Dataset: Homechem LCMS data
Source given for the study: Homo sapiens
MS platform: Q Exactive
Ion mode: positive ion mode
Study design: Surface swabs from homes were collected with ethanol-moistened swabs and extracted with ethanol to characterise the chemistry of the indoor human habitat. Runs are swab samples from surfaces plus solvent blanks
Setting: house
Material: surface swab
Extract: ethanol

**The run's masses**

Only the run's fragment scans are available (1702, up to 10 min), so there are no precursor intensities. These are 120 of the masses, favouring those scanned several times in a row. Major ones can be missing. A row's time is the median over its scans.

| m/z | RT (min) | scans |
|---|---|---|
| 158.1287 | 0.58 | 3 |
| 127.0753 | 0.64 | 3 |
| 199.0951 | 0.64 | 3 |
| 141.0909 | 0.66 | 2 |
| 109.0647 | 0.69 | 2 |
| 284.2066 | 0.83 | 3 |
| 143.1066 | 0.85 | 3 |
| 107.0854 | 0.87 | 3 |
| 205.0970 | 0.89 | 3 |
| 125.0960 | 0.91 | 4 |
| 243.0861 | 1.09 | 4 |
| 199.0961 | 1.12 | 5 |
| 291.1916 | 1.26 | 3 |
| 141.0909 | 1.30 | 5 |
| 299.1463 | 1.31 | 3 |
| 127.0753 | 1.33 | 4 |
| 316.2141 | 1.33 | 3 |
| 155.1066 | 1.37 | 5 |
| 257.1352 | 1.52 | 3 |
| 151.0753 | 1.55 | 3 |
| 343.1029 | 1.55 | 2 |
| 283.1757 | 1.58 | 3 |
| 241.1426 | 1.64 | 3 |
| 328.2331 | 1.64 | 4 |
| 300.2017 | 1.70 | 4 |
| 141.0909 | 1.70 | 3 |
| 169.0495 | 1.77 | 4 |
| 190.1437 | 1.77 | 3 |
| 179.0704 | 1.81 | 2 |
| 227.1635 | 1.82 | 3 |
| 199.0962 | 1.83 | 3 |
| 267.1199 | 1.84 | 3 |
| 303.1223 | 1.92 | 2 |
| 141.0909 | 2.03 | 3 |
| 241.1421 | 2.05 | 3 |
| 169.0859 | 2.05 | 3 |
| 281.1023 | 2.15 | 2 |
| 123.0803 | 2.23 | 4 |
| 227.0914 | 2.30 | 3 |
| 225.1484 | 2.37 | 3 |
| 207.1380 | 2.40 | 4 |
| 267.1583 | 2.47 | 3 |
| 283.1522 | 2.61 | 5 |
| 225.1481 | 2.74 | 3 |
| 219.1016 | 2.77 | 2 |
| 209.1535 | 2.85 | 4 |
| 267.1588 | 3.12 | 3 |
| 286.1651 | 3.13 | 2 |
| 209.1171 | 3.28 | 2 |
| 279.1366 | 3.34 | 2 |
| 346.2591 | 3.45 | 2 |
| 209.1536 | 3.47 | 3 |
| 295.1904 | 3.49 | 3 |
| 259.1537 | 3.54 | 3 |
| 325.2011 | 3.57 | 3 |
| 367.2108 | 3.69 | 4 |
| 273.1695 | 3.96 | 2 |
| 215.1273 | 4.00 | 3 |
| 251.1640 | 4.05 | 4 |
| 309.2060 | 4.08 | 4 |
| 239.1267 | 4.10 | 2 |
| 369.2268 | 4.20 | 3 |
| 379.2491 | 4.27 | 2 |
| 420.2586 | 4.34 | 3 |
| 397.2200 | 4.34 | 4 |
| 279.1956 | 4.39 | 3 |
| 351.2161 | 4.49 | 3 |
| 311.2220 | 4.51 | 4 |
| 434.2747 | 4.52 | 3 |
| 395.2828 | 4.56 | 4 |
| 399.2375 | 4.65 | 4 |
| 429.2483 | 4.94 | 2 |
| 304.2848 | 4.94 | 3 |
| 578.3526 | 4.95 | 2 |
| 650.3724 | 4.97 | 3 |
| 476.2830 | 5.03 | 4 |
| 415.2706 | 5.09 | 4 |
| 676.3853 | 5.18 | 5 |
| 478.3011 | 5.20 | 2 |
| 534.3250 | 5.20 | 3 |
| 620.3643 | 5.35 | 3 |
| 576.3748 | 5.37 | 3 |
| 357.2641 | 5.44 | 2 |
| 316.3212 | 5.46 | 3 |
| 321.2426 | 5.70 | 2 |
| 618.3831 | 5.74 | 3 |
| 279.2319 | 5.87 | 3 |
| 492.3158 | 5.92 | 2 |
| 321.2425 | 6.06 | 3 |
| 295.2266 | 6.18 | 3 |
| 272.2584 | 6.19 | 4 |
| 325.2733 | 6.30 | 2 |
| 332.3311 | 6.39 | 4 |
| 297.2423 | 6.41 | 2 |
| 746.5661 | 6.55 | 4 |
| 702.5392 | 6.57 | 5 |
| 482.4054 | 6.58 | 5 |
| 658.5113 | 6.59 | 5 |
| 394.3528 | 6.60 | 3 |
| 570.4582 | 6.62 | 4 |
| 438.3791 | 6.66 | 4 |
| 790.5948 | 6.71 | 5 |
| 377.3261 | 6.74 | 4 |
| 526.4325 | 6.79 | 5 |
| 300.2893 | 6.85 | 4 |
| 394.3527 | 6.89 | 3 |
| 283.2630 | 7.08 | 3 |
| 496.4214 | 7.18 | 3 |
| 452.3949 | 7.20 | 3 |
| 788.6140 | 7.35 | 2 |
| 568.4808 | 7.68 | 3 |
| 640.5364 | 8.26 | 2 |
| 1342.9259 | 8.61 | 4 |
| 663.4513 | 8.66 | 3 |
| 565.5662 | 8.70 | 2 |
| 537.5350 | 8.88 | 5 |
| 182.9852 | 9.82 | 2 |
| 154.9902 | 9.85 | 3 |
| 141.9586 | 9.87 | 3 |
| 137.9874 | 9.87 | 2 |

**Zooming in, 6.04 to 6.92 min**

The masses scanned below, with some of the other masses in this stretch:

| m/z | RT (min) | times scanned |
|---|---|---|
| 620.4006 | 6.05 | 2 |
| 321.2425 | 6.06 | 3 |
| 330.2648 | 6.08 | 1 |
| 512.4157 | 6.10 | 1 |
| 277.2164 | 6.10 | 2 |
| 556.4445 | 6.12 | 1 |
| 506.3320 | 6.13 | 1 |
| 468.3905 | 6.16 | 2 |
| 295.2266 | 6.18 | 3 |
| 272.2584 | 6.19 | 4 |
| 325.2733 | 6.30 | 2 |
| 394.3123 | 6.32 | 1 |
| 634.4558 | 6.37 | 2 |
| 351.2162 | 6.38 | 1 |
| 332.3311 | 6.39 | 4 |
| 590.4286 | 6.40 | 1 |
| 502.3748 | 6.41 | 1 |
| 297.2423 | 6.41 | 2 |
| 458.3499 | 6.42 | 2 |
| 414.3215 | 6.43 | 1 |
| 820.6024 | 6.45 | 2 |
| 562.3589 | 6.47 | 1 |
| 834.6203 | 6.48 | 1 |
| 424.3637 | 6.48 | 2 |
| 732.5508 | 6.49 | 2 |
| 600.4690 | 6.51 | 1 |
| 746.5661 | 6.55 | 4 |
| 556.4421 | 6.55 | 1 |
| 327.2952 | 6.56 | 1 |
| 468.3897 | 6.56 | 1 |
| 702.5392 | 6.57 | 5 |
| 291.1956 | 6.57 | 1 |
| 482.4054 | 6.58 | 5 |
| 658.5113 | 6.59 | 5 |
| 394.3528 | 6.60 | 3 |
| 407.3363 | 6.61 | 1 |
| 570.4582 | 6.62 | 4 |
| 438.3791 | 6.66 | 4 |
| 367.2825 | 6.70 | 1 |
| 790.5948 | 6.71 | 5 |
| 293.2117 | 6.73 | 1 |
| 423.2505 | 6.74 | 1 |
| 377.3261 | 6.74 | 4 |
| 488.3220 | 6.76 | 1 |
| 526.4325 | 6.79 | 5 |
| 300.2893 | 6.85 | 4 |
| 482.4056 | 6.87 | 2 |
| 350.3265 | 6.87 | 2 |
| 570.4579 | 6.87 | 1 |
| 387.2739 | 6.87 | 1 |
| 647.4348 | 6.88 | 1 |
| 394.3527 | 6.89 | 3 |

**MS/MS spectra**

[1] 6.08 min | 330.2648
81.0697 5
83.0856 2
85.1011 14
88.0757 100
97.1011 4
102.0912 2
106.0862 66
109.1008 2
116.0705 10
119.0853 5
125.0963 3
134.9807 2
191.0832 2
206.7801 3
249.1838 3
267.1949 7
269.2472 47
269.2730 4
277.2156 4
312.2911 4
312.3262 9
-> Ion formula probably C18H36NO4+.
Fragment ions: 269.2472 C17H33O2+ (CH3NO2 lost); 267.1949 C16H27O3+; 119.0853 C9H11+; 116.0705 C5H10NO2+; 106.0862 C4H12NO2+; 97.1011 C7H13+; 88.0757 C4H10NO+; 85.1011 C6H13+; 81.0697 C6H9+

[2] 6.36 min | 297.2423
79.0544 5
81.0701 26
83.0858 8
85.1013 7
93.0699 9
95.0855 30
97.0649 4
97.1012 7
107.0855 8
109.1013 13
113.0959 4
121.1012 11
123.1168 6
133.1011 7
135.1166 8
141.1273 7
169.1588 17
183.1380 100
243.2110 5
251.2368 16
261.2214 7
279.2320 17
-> Composition C18H33O3+; not identified further.
Fragment ions: 279.2320 C18H31O2+ (H2O lost); 261.2214 C18H29O+ (2 H2O lost); 251.2368 C17H31O+ (CH2O2 lost); 243.2110 C18H27+ (3 H2O lost); 183.1380 C11H19O2+; 169.1588 C11H21O+; 141.1273 C9H17O+; 135.1166 C10H15+; 133.1011 C10H13+; 123.1168 C9H15+; 121.1012 C9H13+; 113.0959 C7H13O+; 109.1013 C8H13+; 107.0855 C8H11+; 97.1012 C7H13+; 95.0855 C7H11+; 93.0699 C7H9+; 85.1013 C6H13+; 83.0858 C6H11+; 81.0701 C6H9+; 79.0544 C6H7+

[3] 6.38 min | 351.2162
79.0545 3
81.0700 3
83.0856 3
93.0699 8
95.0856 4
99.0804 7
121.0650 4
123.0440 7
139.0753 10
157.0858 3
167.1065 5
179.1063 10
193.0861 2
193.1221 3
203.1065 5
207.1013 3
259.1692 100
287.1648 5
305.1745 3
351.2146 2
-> Composition C20H31O5+; not identified further.
Fragment ions: 351.2146 precursor; 287.1648 C18H23O3+; 259.1692 C17H23O2+ (C3H8O3 lost); 203.1065 C13H15O2+; 179.1063 C11H15O2+; 167.1065 C10H15O2+; 139.0753 C8H11O2+; 123.0440 C7H7O2+; 99.0804 C6H11O+; 95.0856 C7H11+; 93.0699 C7H9+

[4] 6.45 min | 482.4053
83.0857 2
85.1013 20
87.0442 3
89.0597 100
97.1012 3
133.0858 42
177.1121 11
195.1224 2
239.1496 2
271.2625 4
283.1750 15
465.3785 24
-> C25H56NO7+; most likely C25H52O7 as [M+NH4]+. No structure assigned. Likely class: Organooxygen compounds.
Fragment ions: 465.3785 C25H53O7+ (NH3 lost); 283.1750 C12H27O7+; 85.1013 C6H13+

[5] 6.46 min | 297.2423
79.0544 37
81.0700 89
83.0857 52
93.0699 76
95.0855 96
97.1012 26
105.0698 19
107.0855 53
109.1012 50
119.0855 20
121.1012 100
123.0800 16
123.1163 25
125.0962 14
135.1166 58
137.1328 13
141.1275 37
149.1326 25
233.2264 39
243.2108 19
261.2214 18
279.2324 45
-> Composition C18H33O3+; not identified further.
Fragment ions: 279.2324 C18H31O2+ (H2O lost); 261.2214 C18H29O+ (2 H2O lost); 243.2108 C18H27+ (3 H2O lost); 233.2264 C17H29+ (CH2O2 + H2O lost); 149.1326 C11H17+; 141.1275 C9H17O+; 137.1328 C10H17+; 135.1166 C10H15+; 123.1163 C9H15+; 123.0800 C8H11O+; 121.1012 C9H13+; 119.0855 C9H11+; 109.1012 C8H13+; 107.0855 C8H11+; 105.0698 C8H9+; 97.1012 C7H13+; 95.0855 C7H11+; 93.0699 C7H9+; 83.0857 C6H11+; 81.0700 C6H9+; 79.0544 C6H7+

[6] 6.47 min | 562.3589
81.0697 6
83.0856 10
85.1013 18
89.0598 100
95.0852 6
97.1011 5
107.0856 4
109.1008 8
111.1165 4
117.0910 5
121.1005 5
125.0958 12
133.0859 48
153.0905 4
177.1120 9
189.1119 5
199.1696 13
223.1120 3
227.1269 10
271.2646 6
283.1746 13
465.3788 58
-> Ion formula probably C25H56NO10S+. A better scan would help confirm this.
Fragment ions: 465.3788 C25H53O7+ (H3NO3S lost); 283.1746 C12H27O7+; 227.1269 C12H19O4+; 199.1696 C12H23O2+; 189.1119 C9H17O4+; 177.1120 C8H17O4+; 133.0859 C6H13O3+; 121.1005 C9H13+; 117.0910 C6H13O2+; 109.1008 C8H13+; 107.0856 C8H11+; 97.1011 C7H13+; 95.0852 C7H11+; 89.0598 C4H9O2+; 85.1013 C6H13+; 83.0856 C6H11+; 81.0697 C6H9+

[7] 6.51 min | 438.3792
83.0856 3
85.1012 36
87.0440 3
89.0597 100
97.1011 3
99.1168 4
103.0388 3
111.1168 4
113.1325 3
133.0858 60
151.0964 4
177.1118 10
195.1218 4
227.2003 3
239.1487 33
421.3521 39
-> C23H52NO6+; most likely C23H48O6 as [M+NH4]+. No structure assigned.
Fragment ions: 421.3521 C23H49O6+ (NH3 lost); 239.1487 C10H23O6+; 99.1168 C7H15+; 85.1012 C6H13+

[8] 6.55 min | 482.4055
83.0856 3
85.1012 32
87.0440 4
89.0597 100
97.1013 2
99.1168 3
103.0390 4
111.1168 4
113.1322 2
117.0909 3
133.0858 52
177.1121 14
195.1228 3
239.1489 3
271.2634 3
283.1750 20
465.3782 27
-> C25H56NO7+; most likely C25H52O7 as [M+NH4]+. No structure assigned.
Fragment ions: 465.3782 C25H53O7+ (NH3 lost); 283.1750 C12H27O7+; 85.1012 C6H13+

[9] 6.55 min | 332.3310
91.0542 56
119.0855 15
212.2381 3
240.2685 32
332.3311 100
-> Benzyl-dimethyl-tetradecylammonium, CCCCCCCCCCCCCC[N+](C)(C)Cc1ccccc1 or a close isomer (C23H42N, [M]+). Likely class: Benzene and substituted derivatives.
Fragment ions: 332.3311 precursor; 240.2685 C16H34N+ (C7H8 lost); 212.2381 C14H30N+; 119.0855 C9H11+; 91.0542 C7H7+

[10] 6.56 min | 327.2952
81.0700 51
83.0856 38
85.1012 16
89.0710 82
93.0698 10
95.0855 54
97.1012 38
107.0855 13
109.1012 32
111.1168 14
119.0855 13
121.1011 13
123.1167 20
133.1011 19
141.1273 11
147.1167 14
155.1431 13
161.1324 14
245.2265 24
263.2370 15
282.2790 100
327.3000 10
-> Low-mass fragments fit 123.1167 C9H15+, 121.1011 C9H13+, 119.0855 C9H11+, 111.1168 C8H15+, 109.1012 C8H13+, 107.0855 C8H11+, 97.1012 C7H13+, 95.0855 C7H11+, 93.0698 C7H9+, 89.0710 C3H9N2O+, 85.1012 C6H13+, 83.0856 C6H11+, 81.0700 C6H9+.

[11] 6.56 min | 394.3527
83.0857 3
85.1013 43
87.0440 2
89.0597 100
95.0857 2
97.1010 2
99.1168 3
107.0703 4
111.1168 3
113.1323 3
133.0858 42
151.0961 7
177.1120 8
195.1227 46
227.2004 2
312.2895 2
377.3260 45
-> C21H48NO5+; most likely C21H44O5 as [M+NH4]+. No structure assigned.
Fragment ions: 377.3260 C21H45O5+ (NH3 lost); 195.1227 C8H19O5+; 151.0961 C6H15O4+; 107.0703 C4H11O3+; 85.1013 C6H13+
Structure candidates for C21H44O5 [M+NH4]+, most likely first: 2-[2-[2-(2-tridecoxyethoxy)ethoxy]ethoxy]ethanol, CCCCCCCCCCCCCOCCOCCOCCOCCO, p=0.13; 2-[2-[2-(2-tridecan-7-yloxyethoxy)ethoxy]ethoxy]ethanol, CCCCCCC(CCCCCC)OCCOCCOCCOCCO, p=0.06; CCCCCCCCCCCC(C)OCCOCCOCCOCCO (in silico), p=0.04; something else, p=0.77

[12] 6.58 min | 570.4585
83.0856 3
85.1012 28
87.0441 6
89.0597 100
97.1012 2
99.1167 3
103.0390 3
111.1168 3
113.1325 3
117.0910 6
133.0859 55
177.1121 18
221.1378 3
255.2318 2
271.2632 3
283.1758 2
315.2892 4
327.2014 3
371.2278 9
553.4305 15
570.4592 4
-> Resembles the [M+NH4]+ spectrum of Polidocanol (CCCCCCCCCCCCOCCOCCOCCOCCOCCOCCOCCOCCOCCO, m/z 600.4681); the precursor differs by -CH2O. Ion C29H64NO9+, neutral C29H60O9. The formula is firmer than the structure.
Fragment ions: 570.4592 precursor; 553.4305 C29H61O9+ (NH3 lost); 371.2278 C16H35O9+; 327.2014 C14H31O8+; 283.1758 C12H27O7+; 271.2632 C17H35O2+; 221.1378 C10H21O5+; 177.1121 C8H17O4+; 133.0859 C6H13O3+; 117.0910 C6H13O2+; 113.1325 C8H17+; 111.1168 C8H15+; 99.1167 C7H15+; 97.1012 C7H13+; 89.0597 C4H9O2+; 87.0441 C4H7O2+; 85.1012 C6H13+; 83.0856 C6H11+

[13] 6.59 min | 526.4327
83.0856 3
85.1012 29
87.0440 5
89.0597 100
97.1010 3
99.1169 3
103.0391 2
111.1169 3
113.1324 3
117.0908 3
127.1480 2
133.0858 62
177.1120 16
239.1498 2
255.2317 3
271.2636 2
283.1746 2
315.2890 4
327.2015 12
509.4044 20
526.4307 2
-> C27H60NO8+; most likely C27H56O8 as [M+NH4]+. No structure assigned. Likely class: Organooxygen compounds.
Fragment ions: 526.4307 precursor; 509.4044 C27H57O8+ (NH3 lost); 327.2015 C14H31O8+; 87.0440 C4H7O2+; 85.1012 C6H13+
Structure candidates for C27H56O8 [M+NH4]+, most likely first: CCCCCCCCCCCCCOCCOCCOCCOCCOCCOCCOCCO, p=0.19; CCCCCCCCCCCC(C)OCCOCCOCCOCCOCCOCCOCCO (in silico), p=0.10; something else, p=0.71

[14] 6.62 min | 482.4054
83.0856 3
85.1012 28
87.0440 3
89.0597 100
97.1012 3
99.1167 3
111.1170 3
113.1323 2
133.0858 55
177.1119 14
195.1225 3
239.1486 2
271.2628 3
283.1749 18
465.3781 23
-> C25H56NO7+; most likely C25H52O7 as [M+NH4]+. No structure assigned. Likely class: Organooxygen compounds.
Fragment ions: 465.3781 C25H53O7+ (NH3 lost); 283.1749 C12H27O7+; 85.1012 C6H13+

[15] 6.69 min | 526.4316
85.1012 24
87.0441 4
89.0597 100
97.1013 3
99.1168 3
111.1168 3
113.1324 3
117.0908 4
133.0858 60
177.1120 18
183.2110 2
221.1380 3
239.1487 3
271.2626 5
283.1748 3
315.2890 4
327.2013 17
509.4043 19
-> C27H60NO8+; most likely C27H56O8 as [M+NH4]+. No structure assigned. Likely class: Organooxygen compounds.
Fragment ions: 509.4043 C27H57O8+ (NH3 lost); 327.2013 C14H31O8+; 271.2626 C17H35O2+; 87.0441 C4H7O2+; 85.1012 C6H13+
Structure candidates for C27H56O8 [M+NH4]+, most likely first: CCCCCCCCCCCCCOCCOCCOCCOCCOCCOCCOCCO, p=0.19; CCCCCCCCCCCC(C)OCCOCCOCCOCCOCCOCCOCCO (in silico), p=0.10; something else, p=0.71

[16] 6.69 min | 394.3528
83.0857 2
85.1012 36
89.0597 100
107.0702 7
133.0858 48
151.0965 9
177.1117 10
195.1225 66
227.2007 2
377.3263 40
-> C21H48NO5+; most likely C21H44O5 as [M+NH4]+. No structure assigned. Likely class: Organooxygen compounds.
Fragment ions: 377.3263 C21H45O5+ (NH3 lost); 195.1225 C8H19O5+; 151.0965 C6H15O4+; 107.0702 C4H11O3+; 85.1012 C6H13+
Structure candidates for C21H44O5 [M+NH4]+, most likely first: 2-[2-[2-(2-tridecoxyethoxy)ethoxy]ethoxy]ethanol, CCCCCCCCCCCCCOCCOCCOCCOCCO, p=0.13; 2-[2-[2-(2-tridecan-7-yloxyethoxy)ethoxy]ethoxy]ethanol, CCCCCCC(CCCCCC)OCCOCCOCCOCCO, p=0.06; CCCCCCCCCCCC(C)OCCOCCOCCOCCO (in silico), p=0.04; something else, p=0.77

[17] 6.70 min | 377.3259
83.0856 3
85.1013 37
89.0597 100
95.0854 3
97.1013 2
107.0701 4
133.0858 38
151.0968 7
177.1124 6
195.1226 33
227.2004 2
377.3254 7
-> Composition C21H45O5+; not identified further.
Fragment ions: 377.3254 precursor; 195.1226 C8H19O5+; 151.0968 C6H15O4+; 107.0701 C4H11O3+; 85.1013 C6H13+

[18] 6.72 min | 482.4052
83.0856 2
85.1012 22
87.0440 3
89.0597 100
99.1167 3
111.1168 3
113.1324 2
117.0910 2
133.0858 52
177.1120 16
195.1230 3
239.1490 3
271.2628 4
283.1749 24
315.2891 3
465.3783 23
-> C25H56NO7+; most likely C25H52O7 as [M+NH4]+. No structure assigned. Likely class: Organooxygen compounds.
Fragment ions: 465.3783 C25H53O7+ (NH3 lost); 283.1749 C12H27O7+; 85.1012 C6H13+

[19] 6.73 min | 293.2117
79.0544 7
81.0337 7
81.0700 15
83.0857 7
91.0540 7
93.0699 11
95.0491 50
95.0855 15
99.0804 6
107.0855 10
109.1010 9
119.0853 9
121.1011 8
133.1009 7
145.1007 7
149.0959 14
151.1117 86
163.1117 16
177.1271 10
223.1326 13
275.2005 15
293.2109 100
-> Composition C18H29O3+; not identified further.
Fragment ions: 293.2109 precursor; 275.2005 C18H27O2+ (H2O lost); 223.1326 C13H19O3+ (C5H10 lost); 177.1271 C12H17O+; 163.1117 C11H15O+; 151.1117 C10H15O+; 149.0959 C10H13O+; 145.1007 C11H13+; 133.1009 C10H13+; 121.1011 C9H13+; 119.0853 C9H11+; 109.1010 C8H13+; 107.0855 C8H11+; 99.0804 C6H11O+; 95.0855 C7H11+; 95.0491 C6H7O+; 93.0699 C7H9+; 91.0540 C7H7+; 83.0857 C6H11+; 81.0700 C6H9+; 81.0337 C5H5O+; 79.0544 C6H7+

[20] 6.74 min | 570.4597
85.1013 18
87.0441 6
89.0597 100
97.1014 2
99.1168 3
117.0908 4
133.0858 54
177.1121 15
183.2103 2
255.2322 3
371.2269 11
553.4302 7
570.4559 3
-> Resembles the [M+NH4]+ spectrum of Polidocanol (CCCCCCCCCCCCOCCOCCOCCOCCOCCOCCOCCOCCOCCO, m/z 600.4681); the precursor differs by -CH2O. Likely C29H60O9, observed as [M+NH4]+. The formula is firmer than the structure.
Fragment ions: 570.4559 precursor; 553.4302 C29H61O9+ (NH3 lost); 371.2269 C16H35O9+; 183.2103 C13H27+; 177.1121 C8H17O4+; 133.0858 C6H13O3+; 117.0908 C6H13O2+; 99.1168 C7H15+; 97.1014 C7H13+; 89.0597 C4H9O2+; 87.0441 C4H7O2+; 85.1013 C6H13+

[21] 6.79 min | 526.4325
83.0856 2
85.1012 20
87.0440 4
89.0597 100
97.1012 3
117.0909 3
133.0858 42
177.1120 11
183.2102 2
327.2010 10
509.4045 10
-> C27H60NO8+; most likely C27H56O8 as [M+NH4]+. No structure assigned. Likely class: Organooxygen compounds.
Fragment ions: 509.4045 C27H57O8+ (NH3 lost); 327.2010 C14H31O8+; 87.0440 C4H7O2+; 85.1012 C6H13+
Structure candidates for C27H56O8 [M+NH4]+, most likely first: CCCCCCCCCCCCCOCCOCCOCCOCCOCCOCCOCCO, p=0.19; CCCCCCCCCCCC(C)OCCOCCOCCOCCOCCOCCOCCO (in silico), p=0.10; something else, p=0.71

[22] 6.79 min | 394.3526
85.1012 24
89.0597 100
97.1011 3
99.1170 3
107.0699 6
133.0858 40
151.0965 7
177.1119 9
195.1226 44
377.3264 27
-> C21H48NO5+; most likely C21H44O5 as [M+NH4]+. No structure assigned. Likely class: Organooxygen compounds.
Fragment ions: 377.3264 C21H45O5+ (NH3 lost); 195.1226 C8H19O5+; 151.0965 C6H15O4+; 107.0699 C4H11O3+; 85.1012 C6H13+
Structure candidates for C21H44O5 [M+NH4]+, most likely first: 2-[2-[2-(2-tridecoxyethoxy)ethoxy]ethoxy]ethanol, CCCCCCCCCCCCCOCCOCCOCCOCCO, p=0.13; 2-[2-[2-(2-tridecan-7-yloxyethoxy)ethoxy]ethoxy]ethanol, CCCCCCC(CCCCCC)OCCOCCOCCOCCO, p=0.06; CCCCCCCCCCCC(C)OCCOCCOCCOCCO (in silico), p=0.04; something else, p=0.77

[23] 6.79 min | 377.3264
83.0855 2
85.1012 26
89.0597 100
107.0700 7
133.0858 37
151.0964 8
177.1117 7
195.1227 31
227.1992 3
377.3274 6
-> C21H45O5+; most likely C21H44O5 as [M+H]+. No structure assigned. Likely class: Organooxygen compounds.
Fragment ions: 377.3274 precursor; 195.1227 C8H19O5+; 151.0964 C6H15O4+; 107.0700 C4H11O3+; 85.1012 C6H13+
Structure candidates for C21H44O5 [M+H]+, most likely first: 2-[2-[2-(2-tridecoxyethoxy)ethoxy]ethoxy]ethanol, CCCCCCCCCCCCCOCCOCCOCCOCCO, p=0.43; 2-[2-[2-[2-(11-methyldodecoxy)ethoxy]ethoxy]ethoxy]ethanol, CC(C)CCCCCCCCCCOCCOCCOCCOCCO, p=0.05; something else, p=0.52

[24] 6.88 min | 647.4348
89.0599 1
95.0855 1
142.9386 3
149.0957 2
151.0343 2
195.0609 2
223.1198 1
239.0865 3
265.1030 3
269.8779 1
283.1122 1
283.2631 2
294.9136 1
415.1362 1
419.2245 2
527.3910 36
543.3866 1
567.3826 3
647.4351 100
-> C32H64NaO11+; most likely C32H64O11 as [M+Na]+. No structure assigned. Another ion of the same compound would help confirm this.
Fragment ions: 647.4351 precursor; 527.3910 C28H56NaO7+; 419.2245 C18H36NaO9+; 283.2631 C18H35O2+; 149.0957 C10H13O+

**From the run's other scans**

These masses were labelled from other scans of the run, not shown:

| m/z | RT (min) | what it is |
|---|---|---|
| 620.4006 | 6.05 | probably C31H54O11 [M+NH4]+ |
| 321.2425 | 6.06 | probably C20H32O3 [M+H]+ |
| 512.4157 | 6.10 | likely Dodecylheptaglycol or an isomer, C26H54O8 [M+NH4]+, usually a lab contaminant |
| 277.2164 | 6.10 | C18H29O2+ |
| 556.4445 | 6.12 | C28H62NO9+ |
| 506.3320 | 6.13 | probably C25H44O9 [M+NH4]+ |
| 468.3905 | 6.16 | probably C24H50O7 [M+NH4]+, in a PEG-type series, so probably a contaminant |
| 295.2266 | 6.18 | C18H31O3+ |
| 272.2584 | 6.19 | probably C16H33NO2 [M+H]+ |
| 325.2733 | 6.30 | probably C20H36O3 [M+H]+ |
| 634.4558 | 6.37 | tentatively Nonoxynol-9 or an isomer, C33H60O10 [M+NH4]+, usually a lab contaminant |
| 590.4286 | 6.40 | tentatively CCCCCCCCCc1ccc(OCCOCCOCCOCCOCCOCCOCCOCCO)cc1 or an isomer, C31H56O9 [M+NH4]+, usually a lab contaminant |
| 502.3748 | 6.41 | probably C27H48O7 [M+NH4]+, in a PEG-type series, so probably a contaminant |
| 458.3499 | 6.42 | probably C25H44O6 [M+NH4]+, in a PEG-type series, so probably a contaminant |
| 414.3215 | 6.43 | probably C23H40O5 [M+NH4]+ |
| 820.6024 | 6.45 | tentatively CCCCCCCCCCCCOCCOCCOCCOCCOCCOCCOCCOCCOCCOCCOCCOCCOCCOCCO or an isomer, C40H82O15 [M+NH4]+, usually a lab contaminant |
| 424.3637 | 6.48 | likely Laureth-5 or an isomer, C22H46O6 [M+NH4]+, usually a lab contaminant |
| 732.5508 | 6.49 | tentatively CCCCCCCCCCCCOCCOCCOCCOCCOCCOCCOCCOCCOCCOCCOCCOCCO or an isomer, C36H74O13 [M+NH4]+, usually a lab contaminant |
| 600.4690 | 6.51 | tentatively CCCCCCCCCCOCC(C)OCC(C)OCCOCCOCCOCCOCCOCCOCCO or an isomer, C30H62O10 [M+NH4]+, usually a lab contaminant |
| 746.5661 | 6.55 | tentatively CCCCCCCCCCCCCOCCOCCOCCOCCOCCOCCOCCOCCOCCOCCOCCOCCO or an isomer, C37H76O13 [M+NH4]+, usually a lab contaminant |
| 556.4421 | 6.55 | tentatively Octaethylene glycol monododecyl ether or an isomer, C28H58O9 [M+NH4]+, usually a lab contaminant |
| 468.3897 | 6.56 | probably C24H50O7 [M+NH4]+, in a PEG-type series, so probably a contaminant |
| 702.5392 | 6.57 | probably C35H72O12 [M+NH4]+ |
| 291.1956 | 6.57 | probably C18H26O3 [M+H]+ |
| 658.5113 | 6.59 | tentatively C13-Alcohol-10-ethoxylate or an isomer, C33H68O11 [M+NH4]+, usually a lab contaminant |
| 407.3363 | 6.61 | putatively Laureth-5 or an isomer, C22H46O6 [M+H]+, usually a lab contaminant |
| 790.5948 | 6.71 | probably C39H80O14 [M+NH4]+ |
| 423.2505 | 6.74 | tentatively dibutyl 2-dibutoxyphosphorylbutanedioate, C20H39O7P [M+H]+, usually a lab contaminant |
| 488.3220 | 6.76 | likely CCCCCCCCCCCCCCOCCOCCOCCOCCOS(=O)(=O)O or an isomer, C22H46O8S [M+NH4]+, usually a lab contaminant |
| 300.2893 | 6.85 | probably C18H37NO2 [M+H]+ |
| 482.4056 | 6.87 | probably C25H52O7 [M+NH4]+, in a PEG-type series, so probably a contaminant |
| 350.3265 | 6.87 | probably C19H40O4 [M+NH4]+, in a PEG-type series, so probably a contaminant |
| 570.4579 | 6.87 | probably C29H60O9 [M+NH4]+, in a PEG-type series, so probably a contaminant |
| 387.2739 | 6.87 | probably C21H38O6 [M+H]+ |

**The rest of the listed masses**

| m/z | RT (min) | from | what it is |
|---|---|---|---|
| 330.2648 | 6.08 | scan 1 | tentatively C18H36NO4+ |
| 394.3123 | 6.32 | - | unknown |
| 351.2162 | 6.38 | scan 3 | C20H31O5+ |
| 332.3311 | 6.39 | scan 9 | Benzyl-dimethyl-tetradecylammonium or an isomer, C23H42N [M]+, usually a lab contaminant |
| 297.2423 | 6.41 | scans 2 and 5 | C18H33O3+ |
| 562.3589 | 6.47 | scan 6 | tentatively C25H56NO10S+ |
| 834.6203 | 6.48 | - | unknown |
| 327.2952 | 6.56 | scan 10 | unknown |
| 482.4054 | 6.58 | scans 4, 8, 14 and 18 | probably C25H52O7 [M+NH4]+, in a PEG-type series, so probably a contaminant |
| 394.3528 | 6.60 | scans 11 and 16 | probably C21H44O5 [M+NH4]+, in a PEG-type series, so probably a contaminant |
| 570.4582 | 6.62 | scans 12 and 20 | probably C29H60O9 [M+NH4]+, in a PEG-type series, so probably a contaminant |
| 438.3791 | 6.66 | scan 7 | probably C23H48O6 [M+NH4]+, in a PEG-type series, so probably a contaminant |
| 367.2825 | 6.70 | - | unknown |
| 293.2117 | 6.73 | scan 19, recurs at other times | C18H29O3+ (perhaps background, or a peak's tail) |
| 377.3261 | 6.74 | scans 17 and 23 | probably C21H44O5 [M+H]+ |
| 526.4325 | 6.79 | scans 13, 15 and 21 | probably C27H56O8 [M+NH4]+, in a PEG-type series, so probably a contaminant |
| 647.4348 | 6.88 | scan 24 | probably C32H64O11 [M+Na]+ |
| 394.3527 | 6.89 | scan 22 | probably C21H44O5 [M+NH4]+, in a PEG-type series, so probably a contaminant |